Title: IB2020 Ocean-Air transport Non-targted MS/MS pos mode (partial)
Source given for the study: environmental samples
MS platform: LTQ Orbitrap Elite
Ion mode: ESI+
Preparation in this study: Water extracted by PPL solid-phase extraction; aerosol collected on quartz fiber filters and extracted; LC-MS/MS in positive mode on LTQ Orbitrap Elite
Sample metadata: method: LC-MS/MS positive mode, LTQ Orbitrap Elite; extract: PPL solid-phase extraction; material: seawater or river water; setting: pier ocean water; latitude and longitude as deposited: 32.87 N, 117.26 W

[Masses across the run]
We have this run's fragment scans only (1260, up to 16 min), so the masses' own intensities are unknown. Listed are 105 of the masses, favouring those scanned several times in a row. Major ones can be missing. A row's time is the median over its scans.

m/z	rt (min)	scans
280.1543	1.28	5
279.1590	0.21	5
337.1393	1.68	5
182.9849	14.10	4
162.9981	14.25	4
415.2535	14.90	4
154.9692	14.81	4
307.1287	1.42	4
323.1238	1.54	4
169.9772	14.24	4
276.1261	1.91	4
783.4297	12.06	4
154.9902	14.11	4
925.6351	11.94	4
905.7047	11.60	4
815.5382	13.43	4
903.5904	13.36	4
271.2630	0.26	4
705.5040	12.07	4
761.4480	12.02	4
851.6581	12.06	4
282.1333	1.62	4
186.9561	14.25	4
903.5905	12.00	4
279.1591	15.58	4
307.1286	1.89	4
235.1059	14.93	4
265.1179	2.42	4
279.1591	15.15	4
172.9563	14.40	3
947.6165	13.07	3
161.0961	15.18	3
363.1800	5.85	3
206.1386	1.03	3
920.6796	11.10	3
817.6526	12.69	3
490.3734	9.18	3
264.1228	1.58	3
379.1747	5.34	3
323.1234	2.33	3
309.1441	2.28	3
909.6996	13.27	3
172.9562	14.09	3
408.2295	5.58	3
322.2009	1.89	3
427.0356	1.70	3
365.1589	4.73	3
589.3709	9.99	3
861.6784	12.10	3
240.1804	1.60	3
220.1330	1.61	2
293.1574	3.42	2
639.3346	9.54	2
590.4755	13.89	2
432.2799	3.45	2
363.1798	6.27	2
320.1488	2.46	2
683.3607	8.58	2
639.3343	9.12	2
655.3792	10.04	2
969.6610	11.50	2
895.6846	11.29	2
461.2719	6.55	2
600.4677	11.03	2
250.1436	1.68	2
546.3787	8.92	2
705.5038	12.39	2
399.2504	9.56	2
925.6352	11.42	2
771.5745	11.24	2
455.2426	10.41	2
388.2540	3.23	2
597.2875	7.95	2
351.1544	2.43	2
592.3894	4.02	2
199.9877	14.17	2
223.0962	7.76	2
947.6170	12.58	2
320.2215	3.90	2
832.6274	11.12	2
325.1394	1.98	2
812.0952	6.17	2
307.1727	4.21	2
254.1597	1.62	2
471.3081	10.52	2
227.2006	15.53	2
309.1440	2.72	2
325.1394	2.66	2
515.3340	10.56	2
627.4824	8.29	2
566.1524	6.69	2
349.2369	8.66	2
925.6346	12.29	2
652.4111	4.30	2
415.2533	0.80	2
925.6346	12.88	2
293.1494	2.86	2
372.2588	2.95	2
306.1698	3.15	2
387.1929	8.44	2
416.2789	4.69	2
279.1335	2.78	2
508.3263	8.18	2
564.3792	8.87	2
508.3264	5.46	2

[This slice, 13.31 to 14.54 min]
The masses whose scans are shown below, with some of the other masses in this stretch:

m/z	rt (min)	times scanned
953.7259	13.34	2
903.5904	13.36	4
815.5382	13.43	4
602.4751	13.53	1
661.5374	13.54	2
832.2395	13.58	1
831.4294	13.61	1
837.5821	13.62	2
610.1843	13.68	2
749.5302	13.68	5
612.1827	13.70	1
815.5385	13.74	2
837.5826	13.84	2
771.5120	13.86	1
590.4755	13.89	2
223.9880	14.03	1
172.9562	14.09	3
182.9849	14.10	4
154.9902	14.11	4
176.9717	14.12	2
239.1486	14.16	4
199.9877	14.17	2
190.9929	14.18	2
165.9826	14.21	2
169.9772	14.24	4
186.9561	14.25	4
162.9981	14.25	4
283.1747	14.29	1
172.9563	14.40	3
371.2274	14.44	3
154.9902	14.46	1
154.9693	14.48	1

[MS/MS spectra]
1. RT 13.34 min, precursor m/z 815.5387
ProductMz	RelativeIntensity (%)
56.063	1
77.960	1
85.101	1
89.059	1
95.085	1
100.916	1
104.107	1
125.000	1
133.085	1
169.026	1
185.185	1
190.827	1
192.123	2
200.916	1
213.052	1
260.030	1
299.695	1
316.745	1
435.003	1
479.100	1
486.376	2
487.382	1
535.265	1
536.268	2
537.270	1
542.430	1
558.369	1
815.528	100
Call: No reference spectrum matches. No formula scored well. By mass alone: 133.085 C6H13O3+, 104.107 C5H14NO+, 95.085 C7H11+, 89.059 C4H9O2+, 85.101 C6H13+. Possible markers: 133.085 (polyethylene glycol unit), 104.107 (choline), 89.059 (polyethylene glycol unit).

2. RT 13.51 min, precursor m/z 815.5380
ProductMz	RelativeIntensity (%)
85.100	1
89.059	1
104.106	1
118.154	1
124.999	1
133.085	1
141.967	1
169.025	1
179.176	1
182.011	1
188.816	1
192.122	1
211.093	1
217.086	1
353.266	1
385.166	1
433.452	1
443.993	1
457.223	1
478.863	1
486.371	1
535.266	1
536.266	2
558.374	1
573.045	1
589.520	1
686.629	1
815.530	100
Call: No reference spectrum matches. No formula scored well. By mass alone: 133.085 C6H13O3+, 104.106 C5H14NO+, 89.059 C4H9O2+, 85.100 C6H13+. Possible markers: 133.085 (polyethylene glycol unit), 104.106 (choline), 89.059 (polyethylene glycol unit).

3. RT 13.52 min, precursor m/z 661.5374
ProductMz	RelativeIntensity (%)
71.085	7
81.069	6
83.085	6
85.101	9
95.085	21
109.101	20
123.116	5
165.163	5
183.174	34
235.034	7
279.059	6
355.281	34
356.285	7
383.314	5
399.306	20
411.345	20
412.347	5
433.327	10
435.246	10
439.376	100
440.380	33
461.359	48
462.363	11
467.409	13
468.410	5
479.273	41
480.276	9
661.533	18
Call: Best ion formula, uncertain: C39H74NaO6+.
Peak assignments:
m/z 71.085 C5H11+
m/z 81.069 C6H9+
m/z 83.085 C6H11+
m/z 85.101 C6H13+
m/z 95.085 C7H11+
m/z 109.101 C8H13+
m/z 123.116 C9H15+
m/z 165.163 C12H21+
m/z 183.174 C12H23O+
m/z 355.281 C19H40NaO4+
m/z 383.314 C23H43O4+
m/z 399.306 C21H44NaO5+
m/z 411.345 C25H47O4+
m/z 433.327 C25H46NaO4+
m/z 439.376 C27H51O4+
m/z 461.359 C27H50NaO4+
m/z 467.409 C29H55O4+
m/z 661.533 C39H74NaO6+ (precursor)

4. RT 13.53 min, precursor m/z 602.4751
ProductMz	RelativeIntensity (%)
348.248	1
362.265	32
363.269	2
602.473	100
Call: Ion C35H65NNaO5+, likely [M+Na]+ of C35H65NO5; structure open. Estimated probability 0.99. Class: Carboxylic acids and derivatives.
Chance of each structure for C35H65NO5 [M+Na]+:
13% COC(=O)CNC(=O)CC(CCCCCCCCCCCC(C)C)OC(=O)CCC=CCCCCCCCC(C)C
12% 2-[9-[(Z)-pentadec-9-enoyl]oxyoctadecanoylamino]acetic acid, CCCCCC=CCCCCCCCC(=O)OC(CCCCCCCCC)CCCCCCCC(=O)NCC(=O)O
7% CC(C)CCCCCCCC=CCCC(=O)OC(CCCCCCCCCCCCC(C)C)CC(=O)NCC(=O)O (in silico)
68% other
Peak assignments:
m/z 362.265 C20H37NNaO3+
m/z 602.473 C35H65NNaO5+ (precursor)

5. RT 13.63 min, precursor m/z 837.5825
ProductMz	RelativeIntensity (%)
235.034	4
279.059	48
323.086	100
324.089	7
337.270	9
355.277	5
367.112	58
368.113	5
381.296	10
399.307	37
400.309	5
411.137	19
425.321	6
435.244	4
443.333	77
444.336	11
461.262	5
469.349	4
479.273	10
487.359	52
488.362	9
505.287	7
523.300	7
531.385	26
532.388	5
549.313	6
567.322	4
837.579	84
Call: Best ion formula, uncertain: C42H87NaO12P+. Estimated probability 0.54.
Chance of each structure for C42H87O12P [M+Na]+:
10% CCCCCCCCCCCCCOCCOCCOCCOCCOP(=O)(O)OCCOCCOCCOCCOCCCCCCCCCCCCC (in silico)
3% CCCCCCCCCCCCCOCCOCCOCCOCCOCCOP(=O)(O)OCCOCCOCCOCCCCCCCCCCCCC (in silico)
87% other
Peak assignments:
m/z 279.059 C8H17NaO7P+
m/z 323.086 C10H21NaO8P+
m/z 337.270 C19H38NaO3+
m/z 367.112 C12H25NaO9P+
m/z 381.296 C21H42NaO4+
m/z 399.307 C21H44NaO5+
m/z 411.137 C14H29NaO10P+
m/z 425.321 C23H46NaO5+
m/z 443.333 C23H48NaO6+
m/z 461.262 C21H43NaO7P+
m/z 469.349 C25H50NaO6+
m/z 479.273 C21H45NaO8P+
m/z 487.359 C25H52NaO7+
m/z 505.287 C23H47NaO8P+
m/z 523.300 C23H49NaO9P+
m/z 549.313 C25H51NaO9P+
m/z 837.579 C42H87NaO12P+ (precursor)

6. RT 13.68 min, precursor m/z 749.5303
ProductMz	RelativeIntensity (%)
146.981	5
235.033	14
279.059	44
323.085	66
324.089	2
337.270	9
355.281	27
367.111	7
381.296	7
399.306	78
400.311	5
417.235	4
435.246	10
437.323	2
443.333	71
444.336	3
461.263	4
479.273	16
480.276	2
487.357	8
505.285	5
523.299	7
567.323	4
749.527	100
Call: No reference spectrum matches. Tentative formulas, best first: C38H79NaO10P+, score 0.14.

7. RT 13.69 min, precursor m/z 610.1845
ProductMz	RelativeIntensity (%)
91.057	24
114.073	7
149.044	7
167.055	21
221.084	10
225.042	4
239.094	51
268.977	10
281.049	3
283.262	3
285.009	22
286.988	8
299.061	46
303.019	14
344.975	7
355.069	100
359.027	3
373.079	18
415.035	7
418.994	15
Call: Likely siloxane background ion. Estimated probability 0.95.

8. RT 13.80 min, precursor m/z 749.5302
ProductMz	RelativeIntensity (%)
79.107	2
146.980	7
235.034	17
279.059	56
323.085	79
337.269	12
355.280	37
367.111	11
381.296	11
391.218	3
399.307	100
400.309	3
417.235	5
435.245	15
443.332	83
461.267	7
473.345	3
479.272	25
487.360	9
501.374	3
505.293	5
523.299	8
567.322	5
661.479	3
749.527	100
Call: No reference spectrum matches. Tentative formulas, best first: C38H79NaO10P+, score 0.14.

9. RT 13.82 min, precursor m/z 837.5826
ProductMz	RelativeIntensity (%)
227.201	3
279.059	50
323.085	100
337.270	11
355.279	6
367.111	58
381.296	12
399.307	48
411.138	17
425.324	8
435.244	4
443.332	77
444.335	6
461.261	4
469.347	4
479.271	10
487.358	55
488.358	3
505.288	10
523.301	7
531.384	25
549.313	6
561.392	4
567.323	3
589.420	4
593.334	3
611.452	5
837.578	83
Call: Best ion formula, uncertain: C42H87NaO12P+. Estimated probability 0.54.
Chance of each structure for C42H87O12P [M+Na]+:
10% CCCCCCCCCCCCCOCCOCCOCCOCCOP(=O)(O)OCCOCCOCCOCCOCCCCCCCCCCCCC (in silico)
3% CCCCCCCCCCCCCOCCOCCOCCOCCOCCOP(=O)(O)OCCOCCOCCOCCCCCCCCCCCCC (in silico)
87% other
Peak assignments:
m/z 279.059 C8H17NaO7P+
m/z 323.085 C10H21NaO8P+
m/z 337.270 C19H38NaO3+
m/z 355.279 C19H40NaO4+
m/z 367.111 C12H25NaO9P+
m/z 381.296 C21H42NaO4+
m/z 399.307 C21H44NaO5+
m/z 411.138 C14H29NaO10P+
m/z 425.324 C25H45O5+
m/z 443.332 C23H48NaO6+
m/z 461.261 C21H43NaO7P+
m/z 479.271 C21H45NaO8P+
m/z 487.358 C25H52NaO7+
m/z 505.288 C23H47NaO8P+
m/z 531.384 C27H56NaO8+
m/z 549.313 C25H51NaO9P+
m/z 837.578 C42H87NaO12P+ (precursor)

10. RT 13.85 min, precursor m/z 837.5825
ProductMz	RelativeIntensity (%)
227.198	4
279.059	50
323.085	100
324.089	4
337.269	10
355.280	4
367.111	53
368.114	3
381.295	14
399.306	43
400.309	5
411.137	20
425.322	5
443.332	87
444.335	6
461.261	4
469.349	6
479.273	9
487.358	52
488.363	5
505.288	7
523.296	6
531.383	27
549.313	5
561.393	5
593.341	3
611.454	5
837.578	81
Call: Best ion formula, uncertain: C42H87NaO12P+. Estimated probability 0.54.
Chance of each structure for C42H87O12P [M+Na]+:
10% CCCCCCCCCCCCCOCCOCCOCCOCCOP(=O)(O)OCCOCCOCCOCCOCCCCCCCCCCCCC (in silico)
3% CCCCCCCCCCCCCOCCOCCOCCOCCOCCOP(=O)(O)OCCOCCOCCOCCCCCCCCCCCCC (in silico)
87% other
Peak assignments:
m/z 279.059 C8H17NaO7P+
m/z 323.085 C10H21NaO8P+
m/z 337.269 C19H38NaO3+
m/z 355.280 C19H40NaO4+
m/z 381.295 C21H42NaO4+
m/z 399.306 C21H44NaO5+
m/z 425.322 C23H46NaO5+
m/z 443.332 C23H48NaO6+
m/z 461.261 C21H43NaO7P+
m/z 469.349 C25H50NaO6+
m/z 479.273 C21H45NaO8P+
m/z 487.358 C25H52NaO7+
m/z 505.288 C23H47NaO8P+
m/z 531.383 C27H56NaO8+
m/z 549.313 C25H51NaO9P+
m/z 561.393 C28H58NaO9+
m/z 837.578 C42H87NaO12P+ (precursor)

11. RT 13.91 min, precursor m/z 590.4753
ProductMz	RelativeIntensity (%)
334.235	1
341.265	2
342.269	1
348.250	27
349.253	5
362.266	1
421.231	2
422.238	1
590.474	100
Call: Ion C34H65NNaO5+, likely [M+Na]+ of C34H65NO5; structure open. Estimated probability 0.98. Class: Carboxylic acids and derivatives.
Peak assignments:
m/z 341.265 C18H38NaO4+
m/z 348.250 C19H35NNaO3+
m/z 590.474 C34H65NNaO5+ (precursor)

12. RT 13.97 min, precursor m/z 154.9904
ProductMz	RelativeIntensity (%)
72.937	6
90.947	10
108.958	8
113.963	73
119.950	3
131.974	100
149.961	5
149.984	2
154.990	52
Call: Likely inorganic or metal-containing ion. Estimated probability 0.80.

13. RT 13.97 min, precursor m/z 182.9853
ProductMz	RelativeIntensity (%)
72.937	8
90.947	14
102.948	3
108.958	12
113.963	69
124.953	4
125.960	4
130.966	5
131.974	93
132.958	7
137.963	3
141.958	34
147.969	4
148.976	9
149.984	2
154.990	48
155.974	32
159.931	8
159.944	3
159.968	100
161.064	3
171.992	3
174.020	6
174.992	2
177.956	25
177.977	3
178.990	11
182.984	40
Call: Likely inorganic or metal-containing ion. Estimated probability 0.80.

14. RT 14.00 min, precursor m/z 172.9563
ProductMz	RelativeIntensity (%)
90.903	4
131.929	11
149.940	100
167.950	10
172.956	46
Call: Likely inorganic or metal-containing ion. Estimated probability 0.80.

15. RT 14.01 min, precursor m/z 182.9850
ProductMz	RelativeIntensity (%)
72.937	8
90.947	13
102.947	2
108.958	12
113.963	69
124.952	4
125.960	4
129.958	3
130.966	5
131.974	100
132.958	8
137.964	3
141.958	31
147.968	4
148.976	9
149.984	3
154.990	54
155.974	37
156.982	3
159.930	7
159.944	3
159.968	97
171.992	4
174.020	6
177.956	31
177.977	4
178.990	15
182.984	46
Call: Likely inorganic or metal-containing ion. Estimated probability 0.80.

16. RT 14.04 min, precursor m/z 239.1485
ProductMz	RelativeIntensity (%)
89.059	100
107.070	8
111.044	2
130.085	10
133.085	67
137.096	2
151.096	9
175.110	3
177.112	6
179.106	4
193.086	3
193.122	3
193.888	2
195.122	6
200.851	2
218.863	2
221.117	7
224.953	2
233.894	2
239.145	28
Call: [M+H]+ of C10H22O6; probably pentaethylene glycol, OCCOCCOCCOCCOCCO or a near isomer. Estimated probability 0.80. Class: Organooxygen compounds.
Chance of each structure for C10H22O6 [M+H]+:
44% pentaethylene glycol, OCCOCCOCCOCCOCCO
56% other
Peak assignments:
m/z 89.059 C4H9O2+
m/z 107.070 C4H11O3+
m/z 133.085 C6H13O3+
m/z 151.096 C6H15O4+ (C4H8O2 lost)
m/z 177.112 C8H17O4+ (C2H6O2 lost)
m/z 195.122 C8H19O5+ (C2H4O lost)
m/z 239.145 C10H23O6+ (precursor)

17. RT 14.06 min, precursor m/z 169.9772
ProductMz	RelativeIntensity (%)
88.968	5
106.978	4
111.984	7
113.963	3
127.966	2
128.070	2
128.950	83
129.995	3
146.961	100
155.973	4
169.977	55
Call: Likely inorganic or metal-containing ion. Estimated probability 0.80.

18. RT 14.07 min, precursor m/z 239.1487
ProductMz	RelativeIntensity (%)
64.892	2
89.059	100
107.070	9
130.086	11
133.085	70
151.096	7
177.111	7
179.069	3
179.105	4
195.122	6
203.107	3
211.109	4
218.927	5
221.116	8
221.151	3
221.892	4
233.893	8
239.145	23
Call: [M+H]+ of C10H22O6; probably pentaethylene glycol, OCCOCCOCCOCCOCCO or a near isomer. Estimated probability 0.79. Class: Organooxygen compounds.
Chance of each structure for C10H22O6 [M+H]+:
43% pentaethylene glycol, OCCOCCOCCOCCOCCO
57% other
Peak assignments:
m/z 89.059 C4H9O2+
m/z 107.070 C4H11O3+
m/z 133.085 C6H13O3+
m/z 151.096 C6H15O4+ (C4H8O2 lost)
m/z 177.111 C8H17O4+ (C2H6O2 lost)
m/z 195.122 C8H19O5+ (C2H4O lost)
m/z 239.145 C10H23O6+ (precursor)

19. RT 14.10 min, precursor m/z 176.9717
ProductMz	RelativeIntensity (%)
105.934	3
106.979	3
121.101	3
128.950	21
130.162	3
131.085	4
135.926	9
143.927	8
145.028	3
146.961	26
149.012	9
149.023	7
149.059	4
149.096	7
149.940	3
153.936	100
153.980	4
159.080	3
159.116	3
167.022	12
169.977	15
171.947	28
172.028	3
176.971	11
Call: Likely inorganic or metal-containing ion. Estimated probability 0.80.

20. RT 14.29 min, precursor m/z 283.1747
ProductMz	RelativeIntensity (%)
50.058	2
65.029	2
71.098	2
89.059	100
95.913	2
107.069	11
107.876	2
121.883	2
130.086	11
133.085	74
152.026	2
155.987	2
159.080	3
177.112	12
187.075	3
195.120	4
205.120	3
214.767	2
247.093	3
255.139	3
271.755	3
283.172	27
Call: Composition C12H27O7+; not identified further. May be an in-source fragment. Estimated probability 0.92.
Peak assignments:
m/z 89.059 C4H9O2+
m/z 107.069 C4H11O3+
m/z 133.085 C6H13O3+
m/z 283.172 C12H27O7+ (precursor)

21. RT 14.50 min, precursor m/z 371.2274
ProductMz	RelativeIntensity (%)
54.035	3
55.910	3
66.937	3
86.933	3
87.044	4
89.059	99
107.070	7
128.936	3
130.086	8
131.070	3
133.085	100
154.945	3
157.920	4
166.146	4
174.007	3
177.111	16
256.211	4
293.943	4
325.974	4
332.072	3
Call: Octaethylene glycol, OCCOCCOCCOCCOCCOCCOCCOCCO or a close isomer (C16H34O9, [M+H]+). Estimated probability 0.92. Class: Organooxygen compounds.
Chance of each structure for C16H34O9 [M+H]+:
46% Octaethylene glycol, OCCOCCOCCOCCOCCOCCOCCOCCO
54% other
Peak assignments:
m/z 89.059 C4H9O2+
m/z 107.070 C4H11O3+
m/z 133.085 C6H13O3+
m/z 177.111 C8H17O4+

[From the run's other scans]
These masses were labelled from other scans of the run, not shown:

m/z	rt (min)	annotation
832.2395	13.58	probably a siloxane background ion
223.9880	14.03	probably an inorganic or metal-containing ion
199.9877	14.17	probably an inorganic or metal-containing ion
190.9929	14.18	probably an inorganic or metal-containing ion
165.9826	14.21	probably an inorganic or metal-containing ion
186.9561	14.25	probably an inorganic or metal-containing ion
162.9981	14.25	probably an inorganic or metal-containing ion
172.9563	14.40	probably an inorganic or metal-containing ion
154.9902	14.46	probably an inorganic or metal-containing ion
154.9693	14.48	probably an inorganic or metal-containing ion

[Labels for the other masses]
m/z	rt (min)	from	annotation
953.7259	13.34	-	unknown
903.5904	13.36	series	probably an ethoxylated polymer, in a series with steps of C2H4O
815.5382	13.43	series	probably an ethoxylated polymer, in a series with steps of C2H4O
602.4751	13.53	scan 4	probably C35H65NO5 [M+Na]+
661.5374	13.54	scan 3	tentatively C39H74NaO6+
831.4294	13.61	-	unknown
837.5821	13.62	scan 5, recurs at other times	tentatively C42H87NaO12P+ (perhaps background, or a peak's tail)
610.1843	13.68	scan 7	probably a siloxane background ion
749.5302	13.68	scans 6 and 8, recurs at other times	unknown (perhaps background, or a peak's tail)
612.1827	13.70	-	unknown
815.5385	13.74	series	probably an ethoxylated polymer, in a series with steps of C2H4O
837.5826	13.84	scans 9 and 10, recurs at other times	tentatively C42H87NaO12P+ (perhaps background, or a peak's tail)
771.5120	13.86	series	probably an ethoxylated polymer, in a series with steps of C2H4O
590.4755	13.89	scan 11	probably C34H65NO5 [M+Na]+
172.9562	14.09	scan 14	probably an inorganic or metal-containing ion
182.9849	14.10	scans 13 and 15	probably an inorganic or metal-containing ion
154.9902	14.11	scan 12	probably an inorganic or metal-containing ion
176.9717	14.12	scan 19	probably an inorganic or metal-containing ion
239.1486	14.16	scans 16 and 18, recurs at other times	likely pentaethylene glycol or an isomer, C10H22O6 [M+H]+, usually a lab contaminant (perhaps background, or a peak's tail)
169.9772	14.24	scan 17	probably an inorganic or metal-containing ion
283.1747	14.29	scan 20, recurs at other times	probably C12H27O7+ (perhaps background, or a peak's tail)
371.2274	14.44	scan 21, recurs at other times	Octaethylene glycol or an isomer, C16H34O9 [M+H]+, usually a lab contaminant (perhaps background, or a peak's tail)